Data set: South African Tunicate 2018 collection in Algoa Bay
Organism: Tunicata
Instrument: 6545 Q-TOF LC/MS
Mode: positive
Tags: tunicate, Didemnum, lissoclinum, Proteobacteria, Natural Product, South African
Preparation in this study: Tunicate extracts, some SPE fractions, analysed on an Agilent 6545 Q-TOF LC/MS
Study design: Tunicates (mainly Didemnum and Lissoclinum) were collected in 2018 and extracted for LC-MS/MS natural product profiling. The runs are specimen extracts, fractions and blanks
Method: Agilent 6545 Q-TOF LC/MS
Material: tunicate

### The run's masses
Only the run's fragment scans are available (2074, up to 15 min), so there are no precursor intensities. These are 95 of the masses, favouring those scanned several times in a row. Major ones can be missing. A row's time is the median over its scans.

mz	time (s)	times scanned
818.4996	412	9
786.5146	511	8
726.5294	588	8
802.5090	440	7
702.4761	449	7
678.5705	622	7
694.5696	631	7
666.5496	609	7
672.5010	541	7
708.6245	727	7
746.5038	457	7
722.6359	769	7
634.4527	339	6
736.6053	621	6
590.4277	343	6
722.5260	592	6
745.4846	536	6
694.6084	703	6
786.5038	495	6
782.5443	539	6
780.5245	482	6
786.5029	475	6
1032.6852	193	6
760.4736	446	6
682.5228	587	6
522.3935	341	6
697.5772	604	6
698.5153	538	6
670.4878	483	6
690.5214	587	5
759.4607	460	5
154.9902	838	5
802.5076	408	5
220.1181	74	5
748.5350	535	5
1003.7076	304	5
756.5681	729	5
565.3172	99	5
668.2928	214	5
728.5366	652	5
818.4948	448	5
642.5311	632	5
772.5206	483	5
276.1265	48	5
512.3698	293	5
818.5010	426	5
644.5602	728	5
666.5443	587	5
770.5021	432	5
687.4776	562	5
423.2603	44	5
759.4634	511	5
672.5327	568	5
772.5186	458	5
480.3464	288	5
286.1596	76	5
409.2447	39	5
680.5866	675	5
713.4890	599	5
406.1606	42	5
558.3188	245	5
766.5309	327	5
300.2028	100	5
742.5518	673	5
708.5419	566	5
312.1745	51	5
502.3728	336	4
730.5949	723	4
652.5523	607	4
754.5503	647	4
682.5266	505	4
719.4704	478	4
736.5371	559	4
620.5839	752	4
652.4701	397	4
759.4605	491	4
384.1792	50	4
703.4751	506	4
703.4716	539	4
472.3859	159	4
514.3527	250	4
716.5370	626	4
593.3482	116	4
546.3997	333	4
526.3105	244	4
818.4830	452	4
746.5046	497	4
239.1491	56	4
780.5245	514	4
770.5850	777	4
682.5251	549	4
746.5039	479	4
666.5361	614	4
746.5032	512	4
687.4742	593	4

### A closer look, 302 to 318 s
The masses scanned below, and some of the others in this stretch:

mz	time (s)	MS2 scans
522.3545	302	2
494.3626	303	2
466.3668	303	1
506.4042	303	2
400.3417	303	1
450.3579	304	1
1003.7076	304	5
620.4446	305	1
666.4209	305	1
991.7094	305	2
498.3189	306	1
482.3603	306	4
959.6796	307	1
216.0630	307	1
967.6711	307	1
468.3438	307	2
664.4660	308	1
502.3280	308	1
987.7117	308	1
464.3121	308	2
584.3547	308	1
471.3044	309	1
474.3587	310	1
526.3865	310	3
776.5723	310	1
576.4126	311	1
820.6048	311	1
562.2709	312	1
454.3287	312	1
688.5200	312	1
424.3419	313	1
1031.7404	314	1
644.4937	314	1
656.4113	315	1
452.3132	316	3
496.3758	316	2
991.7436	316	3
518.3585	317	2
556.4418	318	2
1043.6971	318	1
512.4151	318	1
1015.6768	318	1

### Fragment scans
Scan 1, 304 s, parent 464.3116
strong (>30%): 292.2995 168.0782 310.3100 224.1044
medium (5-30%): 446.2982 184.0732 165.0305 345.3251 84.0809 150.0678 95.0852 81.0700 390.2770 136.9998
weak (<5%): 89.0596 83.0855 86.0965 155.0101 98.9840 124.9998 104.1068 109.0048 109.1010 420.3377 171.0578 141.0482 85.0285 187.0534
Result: A weak lead: LPE O-18:2, C23H46NO6P, [M+H]+.
Peak formulas, by exact mass: 81.0700 C6H9+; 83.0855 C6H11+; 84.0809 C5H10N+; 86.0965 C5H12N+; 95.0852 C7H11+; 136.9998 C3H6O4P+; 165.0305 C5H10O4P+; 168.0782 C5H15NO3P+; 224.1044 C8H19NO4P+; 292.2995 C20H38N+; 310.3100 C20H40NO+; 390.2770 C20H41NO4P+ (loss of C3H6O2)

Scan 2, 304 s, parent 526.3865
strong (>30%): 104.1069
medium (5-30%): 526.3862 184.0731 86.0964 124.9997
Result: Composition C26H57NO7P+; not identified further. Likely class: Glycerophospholipids.
Peak formulas, by exact mass: 86.0964 C5H12N+; 104.1069 C5H14NO+; 124.9997 C2H6O4P+; 526.3862 C26H57NO7P+ precursor

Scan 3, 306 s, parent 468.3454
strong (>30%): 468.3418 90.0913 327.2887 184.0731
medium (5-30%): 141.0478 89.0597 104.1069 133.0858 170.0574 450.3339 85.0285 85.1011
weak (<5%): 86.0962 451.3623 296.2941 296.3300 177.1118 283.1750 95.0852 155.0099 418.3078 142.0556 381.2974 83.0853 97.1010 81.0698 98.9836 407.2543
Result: Ion C23H51NO6P+, likely [M+H]+ of C23H50NO6P; structure open. Likely class: Glycerophospholipids.
Peak formulas, by exact mass: 85.0285 C4H5O2+; 85.1011 C6H13+; 86.0962 C5H12N+; 90.0913 C4H12NO+; 104.1069 C5H14NO+; 170.0574 C4H13NO4P+; 296.2941 C19H38NO+; 327.2887 C20H39O3+; 450.3339 C23H49NO5P+ (loss of H2O); 468.3418 C23H51NO6P+ precursor

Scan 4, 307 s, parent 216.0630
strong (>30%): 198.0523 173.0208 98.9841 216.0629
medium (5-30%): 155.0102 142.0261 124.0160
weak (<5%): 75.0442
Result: C5H14NO6P, seen as [M+H]+; assigned to glycerol-3-phosphoethanolamine, NCCOP(=O)(O)OCC(O)CO. Likely class: Glycerophospholipids.
Chance of each structure for C5H14NO6P [M+H]+: glycerol-3-phosphoethanolamine, NCCOP(=O)(O)OCC(O)CO: 0.91; none of these: 0.09
Peak formulas, by exact mass: 98.9841 H4O4P+; 124.0160 C2H7NO3P+ (loss of C3H8O3); 142.0261 C2H9NO4P+ (loss of C3H6O2); 155.0102 C3H8O5P+ (loss of C2H7NO); 173.0208 C3H10O6P+ (loss of C2H5N); 198.0523 C5H13NO5P+ (loss of H2O); 216.0629 C5H15NO6P+ precursor

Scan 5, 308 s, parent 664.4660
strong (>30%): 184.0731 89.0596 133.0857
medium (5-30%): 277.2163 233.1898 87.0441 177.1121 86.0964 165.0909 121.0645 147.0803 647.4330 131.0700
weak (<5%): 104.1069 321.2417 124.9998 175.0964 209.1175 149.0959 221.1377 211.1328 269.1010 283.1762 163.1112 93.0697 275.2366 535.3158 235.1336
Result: Fragments with one fitting formula: 89.0596 C4H9O2+, 87.0441 C4H7O2+, 86.0964 C5H12N+. Commonly read as 89.0596 (polyethylene glycol unit), though other structures fit. No formula scored well. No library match.

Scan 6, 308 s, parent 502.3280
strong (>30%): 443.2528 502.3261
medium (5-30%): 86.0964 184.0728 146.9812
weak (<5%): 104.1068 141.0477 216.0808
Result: Ion C24H50NNaO6P+, likely [M+Na]+ of C24H50NO6P; structure open.
Peak formulas, by exact mass: 86.0964 C5H12N+; 146.9812 C2H5NaO4P+; 443.2528 C21H41NaO6P+ (loss of C3H9N); 502.3261 C24H50NNaO6P+ precursor

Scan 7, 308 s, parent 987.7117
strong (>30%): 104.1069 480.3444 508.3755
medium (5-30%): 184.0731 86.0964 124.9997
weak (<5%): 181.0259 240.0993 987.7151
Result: Ion formula probably C50H105N2O12P2+.
Peak formulas, by exact mass: 86.0964 C5H12N+; 104.1069 C5H14NO+; 124.9997 C2H6O4P+; 181.0259 C5H10O5P+; 987.7151 C50H105N2O12P2+ precursor

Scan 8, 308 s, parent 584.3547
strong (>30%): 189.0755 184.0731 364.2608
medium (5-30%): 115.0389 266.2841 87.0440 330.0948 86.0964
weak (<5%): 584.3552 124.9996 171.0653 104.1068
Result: Fragments with one fitting formula: 115.0389 C5H7O3+, 87.0440 C4H7O2+, 86.0964 C5H12N+. Formula candidates: C27H55NO10P+ 0.39; C32H51NNaO7+ 0.11. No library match.

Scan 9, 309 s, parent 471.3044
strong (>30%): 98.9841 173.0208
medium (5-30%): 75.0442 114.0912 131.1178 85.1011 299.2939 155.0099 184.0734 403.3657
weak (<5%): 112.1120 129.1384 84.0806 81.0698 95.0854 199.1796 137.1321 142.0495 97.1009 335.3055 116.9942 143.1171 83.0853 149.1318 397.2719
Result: A weak lead: LPG O-16:0, C22H47O8P, [M+H]+.
Peak formulas, by exact mass: 75.0442 C3H7O2+; 81.0698 C6H9+; 85.1011 C6H13+; 98.9841 H4O4P+; 155.0099 C3H8O5P+; 173.0208 C3H10O6P+; 299.2939 C19H39O2+

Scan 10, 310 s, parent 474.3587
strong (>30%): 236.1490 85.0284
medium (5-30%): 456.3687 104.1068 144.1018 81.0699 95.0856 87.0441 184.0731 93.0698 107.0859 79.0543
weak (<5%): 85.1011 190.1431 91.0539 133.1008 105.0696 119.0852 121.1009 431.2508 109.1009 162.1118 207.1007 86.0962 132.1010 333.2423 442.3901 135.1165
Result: Composition C29H48NO4+; not identified further.

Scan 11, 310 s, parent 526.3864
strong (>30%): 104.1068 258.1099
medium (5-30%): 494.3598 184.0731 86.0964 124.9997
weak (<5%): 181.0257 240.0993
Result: Ion C26H57NO7P+, likely [M+H]+ of C26H56NO7P; structure open. Likely class: Glycerophospholipids.
Chance of each structure for C26H56NO7P [M+H]+: 1-O-(1-hydroxyoctadecyl)-glycero-3-phosphocholine, CCCCCCCCCCCCCCCCCC(O)OCC(O)COP(=O)([O-])OCC[N+](C)(C)C: 0.19; CCCCCCCCCCCCCCCCC(OC)OCC(O)COP(=O)([O-])OCC[N+](C)(C)C (in silico): 0.13; none of these: 0.68
Peak formulas, by exact mass: 86.0964 C5H12N+; 104.1068 C5H14NO+; 124.9997 C2H6O4P+; 181.0257 C5H10O5P+; 258.1099 C8H21NO6P+; 494.3598 C25H53NO6P+ (loss of CH4O)

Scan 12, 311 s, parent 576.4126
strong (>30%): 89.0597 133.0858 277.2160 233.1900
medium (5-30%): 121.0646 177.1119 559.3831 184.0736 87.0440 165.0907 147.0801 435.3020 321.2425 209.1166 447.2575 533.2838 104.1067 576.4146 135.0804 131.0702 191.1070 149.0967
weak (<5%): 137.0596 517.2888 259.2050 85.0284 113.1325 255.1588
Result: Composition C30H58NO9+; not identified further.
Peak formulas, by exact mass: 85.0284 C4H5O2+; 87.0440 C4H7O2+; 89.0597 C4H9O2+; 113.1325 C8H17+; 121.0646 C8H9O+; 131.0702 C6H11O3+; 133.0858 C6H13O3+; 135.0804 C9H11O+; 137.0596 C8H9O2+; 147.0801 C10H11O+; 149.0967 C10H13O+; 165.0907 C10H13O2+; 177.1119 C8H17O4+; 191.1070 C12H15O2+; 209.1166 C12H17O3+; 233.1900 C16H25O+; 259.2050 C18H27O+; 277.2160 C18H29O2+; 447.2575 C22H39O9+; 559.3831 C30H55O9+ (loss of NH3); 576.4146 C30H58NO9+ precursor

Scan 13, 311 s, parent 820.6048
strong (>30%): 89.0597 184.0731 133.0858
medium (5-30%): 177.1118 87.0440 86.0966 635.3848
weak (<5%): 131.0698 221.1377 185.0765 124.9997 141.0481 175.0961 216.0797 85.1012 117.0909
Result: Fragments with one fitting formula: 89.0597 C4H9O2+, 87.0440 C4H7O2+, 86.0966 C5H12N+. Commonly read as 89.0597 (polyethylene glycol unit), though other structures fit. No formula scored well. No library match.

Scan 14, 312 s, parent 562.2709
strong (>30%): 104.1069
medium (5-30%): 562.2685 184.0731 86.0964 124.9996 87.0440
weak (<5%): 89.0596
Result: Fragments with one fitting formula: 104.1069 C5H14NO+, 87.0440 C4H7O2+, 86.0964 C5H12N+. Commonly read as 104.1069 (choline), though other structures fit. No formula scored well. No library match.

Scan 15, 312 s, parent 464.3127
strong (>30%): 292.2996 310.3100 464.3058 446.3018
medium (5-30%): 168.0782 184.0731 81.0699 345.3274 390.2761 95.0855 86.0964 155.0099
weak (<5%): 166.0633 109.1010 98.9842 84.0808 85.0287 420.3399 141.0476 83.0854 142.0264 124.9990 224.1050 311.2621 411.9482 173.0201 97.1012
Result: Tentative: LPE O-18:2 (C23H46NO6P, [M+H]+).
Peak formulas, by exact mass: 81.0699 C6H9+; 83.0854 C6H11+; 84.0808 C5H10N+; 95.0855 C7H11+; 97.1012 C7H13+; 98.9842 H4O4P+; 109.1010 C8H13+; 142.0264 C2H9NO4P+; 155.0099 C3H8O5P+; 173.0201 C3H10O6P+; 292.2996 C20H38N+; 310.3100 C20H40NO+; 390.2761 C20H41NO4P+ (loss of C3H6O2); 446.3018 C23H45NO5P+ (loss of H2O)

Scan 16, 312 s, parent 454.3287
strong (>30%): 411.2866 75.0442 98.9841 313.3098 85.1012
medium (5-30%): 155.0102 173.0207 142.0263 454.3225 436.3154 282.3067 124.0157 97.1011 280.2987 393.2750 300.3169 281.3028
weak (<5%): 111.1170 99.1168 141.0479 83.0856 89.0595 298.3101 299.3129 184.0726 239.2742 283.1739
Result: A weak lead: LPE O-17:0, C22H48NO6P, [M+H]+.
Peak formulas, by exact mass: 75.0442 C3H7O2+; 85.1012 C6H13+; 97.1011 C7H13+; 98.9841 H4O4P+; 99.1168 C7H15+; 111.1170 C8H15+; 124.0157 C2H7NO3P+; 142.0263 C2H9NO4P+; 155.0102 C3H8O5P+; 173.0207 C3H10O6P+; 280.2987 C19H38N+; 313.3098 C20H41O2+; 393.2750 C20H42O5P+ (loss of C2H7NO); 411.2866 C20H44O6P+ (loss of C2H5N)

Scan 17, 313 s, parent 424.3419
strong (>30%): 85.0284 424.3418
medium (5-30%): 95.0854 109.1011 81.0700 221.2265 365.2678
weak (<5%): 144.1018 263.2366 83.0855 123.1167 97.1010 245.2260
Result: Composition C25H46NO4+; not identified further. Likely class: Fatty Acyls.
Peak formulas, by exact mass: 81.0700 C6H9+; 85.0284 C4H5O2+; 95.0854 C7H11+; 109.1011 C8H13+; 144.1018 C7H14NO2+; 221.2265 C16H29+; 365.2678 C22H37O4+ (loss of C3H9N); 424.3418 C25H46NO4+ precursor

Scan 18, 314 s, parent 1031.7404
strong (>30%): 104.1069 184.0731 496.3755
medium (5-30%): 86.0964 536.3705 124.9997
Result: Fragments with one fitting formula: 104.1069 C5H14NO+, 86.0964 C5H12N+. Commonly read as 104.1069 (choline), though other structures fit. No formula scored well. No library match.

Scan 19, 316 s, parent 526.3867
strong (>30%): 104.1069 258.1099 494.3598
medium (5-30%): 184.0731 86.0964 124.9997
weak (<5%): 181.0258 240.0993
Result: Ion C26H57NO7P+, likely [M+H]+ of C26H56NO7P; structure open. Likely class: Glycerophospholipids.
Chance of each structure for C26H56NO7P [M+H]+: 1-O-(1-hydroxyoctadecyl)-glycero-3-phosphocholine, CCCCCCCCCCCCCCCCCC(O)OCC(O)COP(=O)([O-])OCC[N+](C)(C)C: 0.19; CCCCCCCCCCCCCCCCC(OC)OCC(O)COP(=O)([O-])OCC[N+](C)(C)C (in silico): 0.13; none of these: 0.68
Peak formulas, by exact mass: 86.0964 C5H12N+; 104.1069 C5H14NO+; 124.9997 C2H6O4P+; 181.0258 C5H10O5P+; 258.1099 C8H21NO6P+; 494.3598 C25H53NO6P+ (loss of CH4O)

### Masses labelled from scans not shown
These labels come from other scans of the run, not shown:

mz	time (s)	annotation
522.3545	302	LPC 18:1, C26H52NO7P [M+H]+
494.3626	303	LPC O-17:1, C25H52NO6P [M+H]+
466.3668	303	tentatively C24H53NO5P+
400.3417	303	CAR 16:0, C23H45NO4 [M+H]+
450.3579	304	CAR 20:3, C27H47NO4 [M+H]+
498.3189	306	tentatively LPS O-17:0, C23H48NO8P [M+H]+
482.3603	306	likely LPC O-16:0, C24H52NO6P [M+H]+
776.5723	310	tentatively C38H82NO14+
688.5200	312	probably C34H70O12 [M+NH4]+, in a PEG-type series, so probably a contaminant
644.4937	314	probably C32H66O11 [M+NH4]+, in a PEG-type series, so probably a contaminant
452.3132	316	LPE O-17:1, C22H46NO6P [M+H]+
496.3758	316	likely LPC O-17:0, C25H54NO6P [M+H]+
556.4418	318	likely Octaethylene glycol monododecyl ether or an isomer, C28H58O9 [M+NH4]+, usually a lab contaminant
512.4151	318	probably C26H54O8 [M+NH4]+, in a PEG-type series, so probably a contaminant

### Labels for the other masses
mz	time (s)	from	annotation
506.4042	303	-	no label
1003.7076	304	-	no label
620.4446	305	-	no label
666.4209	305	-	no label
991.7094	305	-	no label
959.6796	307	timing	probably [2M+H]+ of the molecule that gives 502.3280 (C24H50NO6P)
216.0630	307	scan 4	glycerol-3-phosphoethanolamine, C5H14NO6P [M+H]+
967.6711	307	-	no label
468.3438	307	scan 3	probably C23H50NO6P [M+H]+
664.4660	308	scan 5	no label
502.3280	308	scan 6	probably C24H50NO6P [M+Na]+
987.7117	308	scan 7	tentatively C50H105N2O12P2+
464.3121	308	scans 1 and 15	tentatively LPE O-18:2, C23H46NO6P [M+H]+
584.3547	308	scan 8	no label
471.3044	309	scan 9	tentatively LPG O-16:0, C22H47O8P [M+H]+
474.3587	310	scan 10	probably C29H48NO4+
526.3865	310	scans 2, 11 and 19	probably C26H56NO7P [M+H]+
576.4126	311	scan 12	C30H58NO9+
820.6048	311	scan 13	no label
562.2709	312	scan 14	no label
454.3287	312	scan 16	tentatively LPE O-17:0, C22H48NO6P [M+H]+
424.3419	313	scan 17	C25H46NO4+
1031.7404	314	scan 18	no label
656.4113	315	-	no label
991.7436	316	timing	probably [2M+H]+ of the molecule that gives 496.3758 (likely LPC O-17:0)
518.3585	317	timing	probably [M+Na]+ of the molecule that gives 496.3758 (likely LPC O-17:0)
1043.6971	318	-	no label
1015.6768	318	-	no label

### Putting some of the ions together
- At 308 s, 2 masses probably come from one molecule, C24H50NO6P: 502.3280 [M+Na]+ and 959.6796 [2M+H]+.
- At 316 s, 3 masses probably come from one molecule, likely LPC O-17:0 (C25H54NO6P): 496.3758 [M+H]+, 518.3585 [M+Na]+ and 991.7436 [2M+H]+.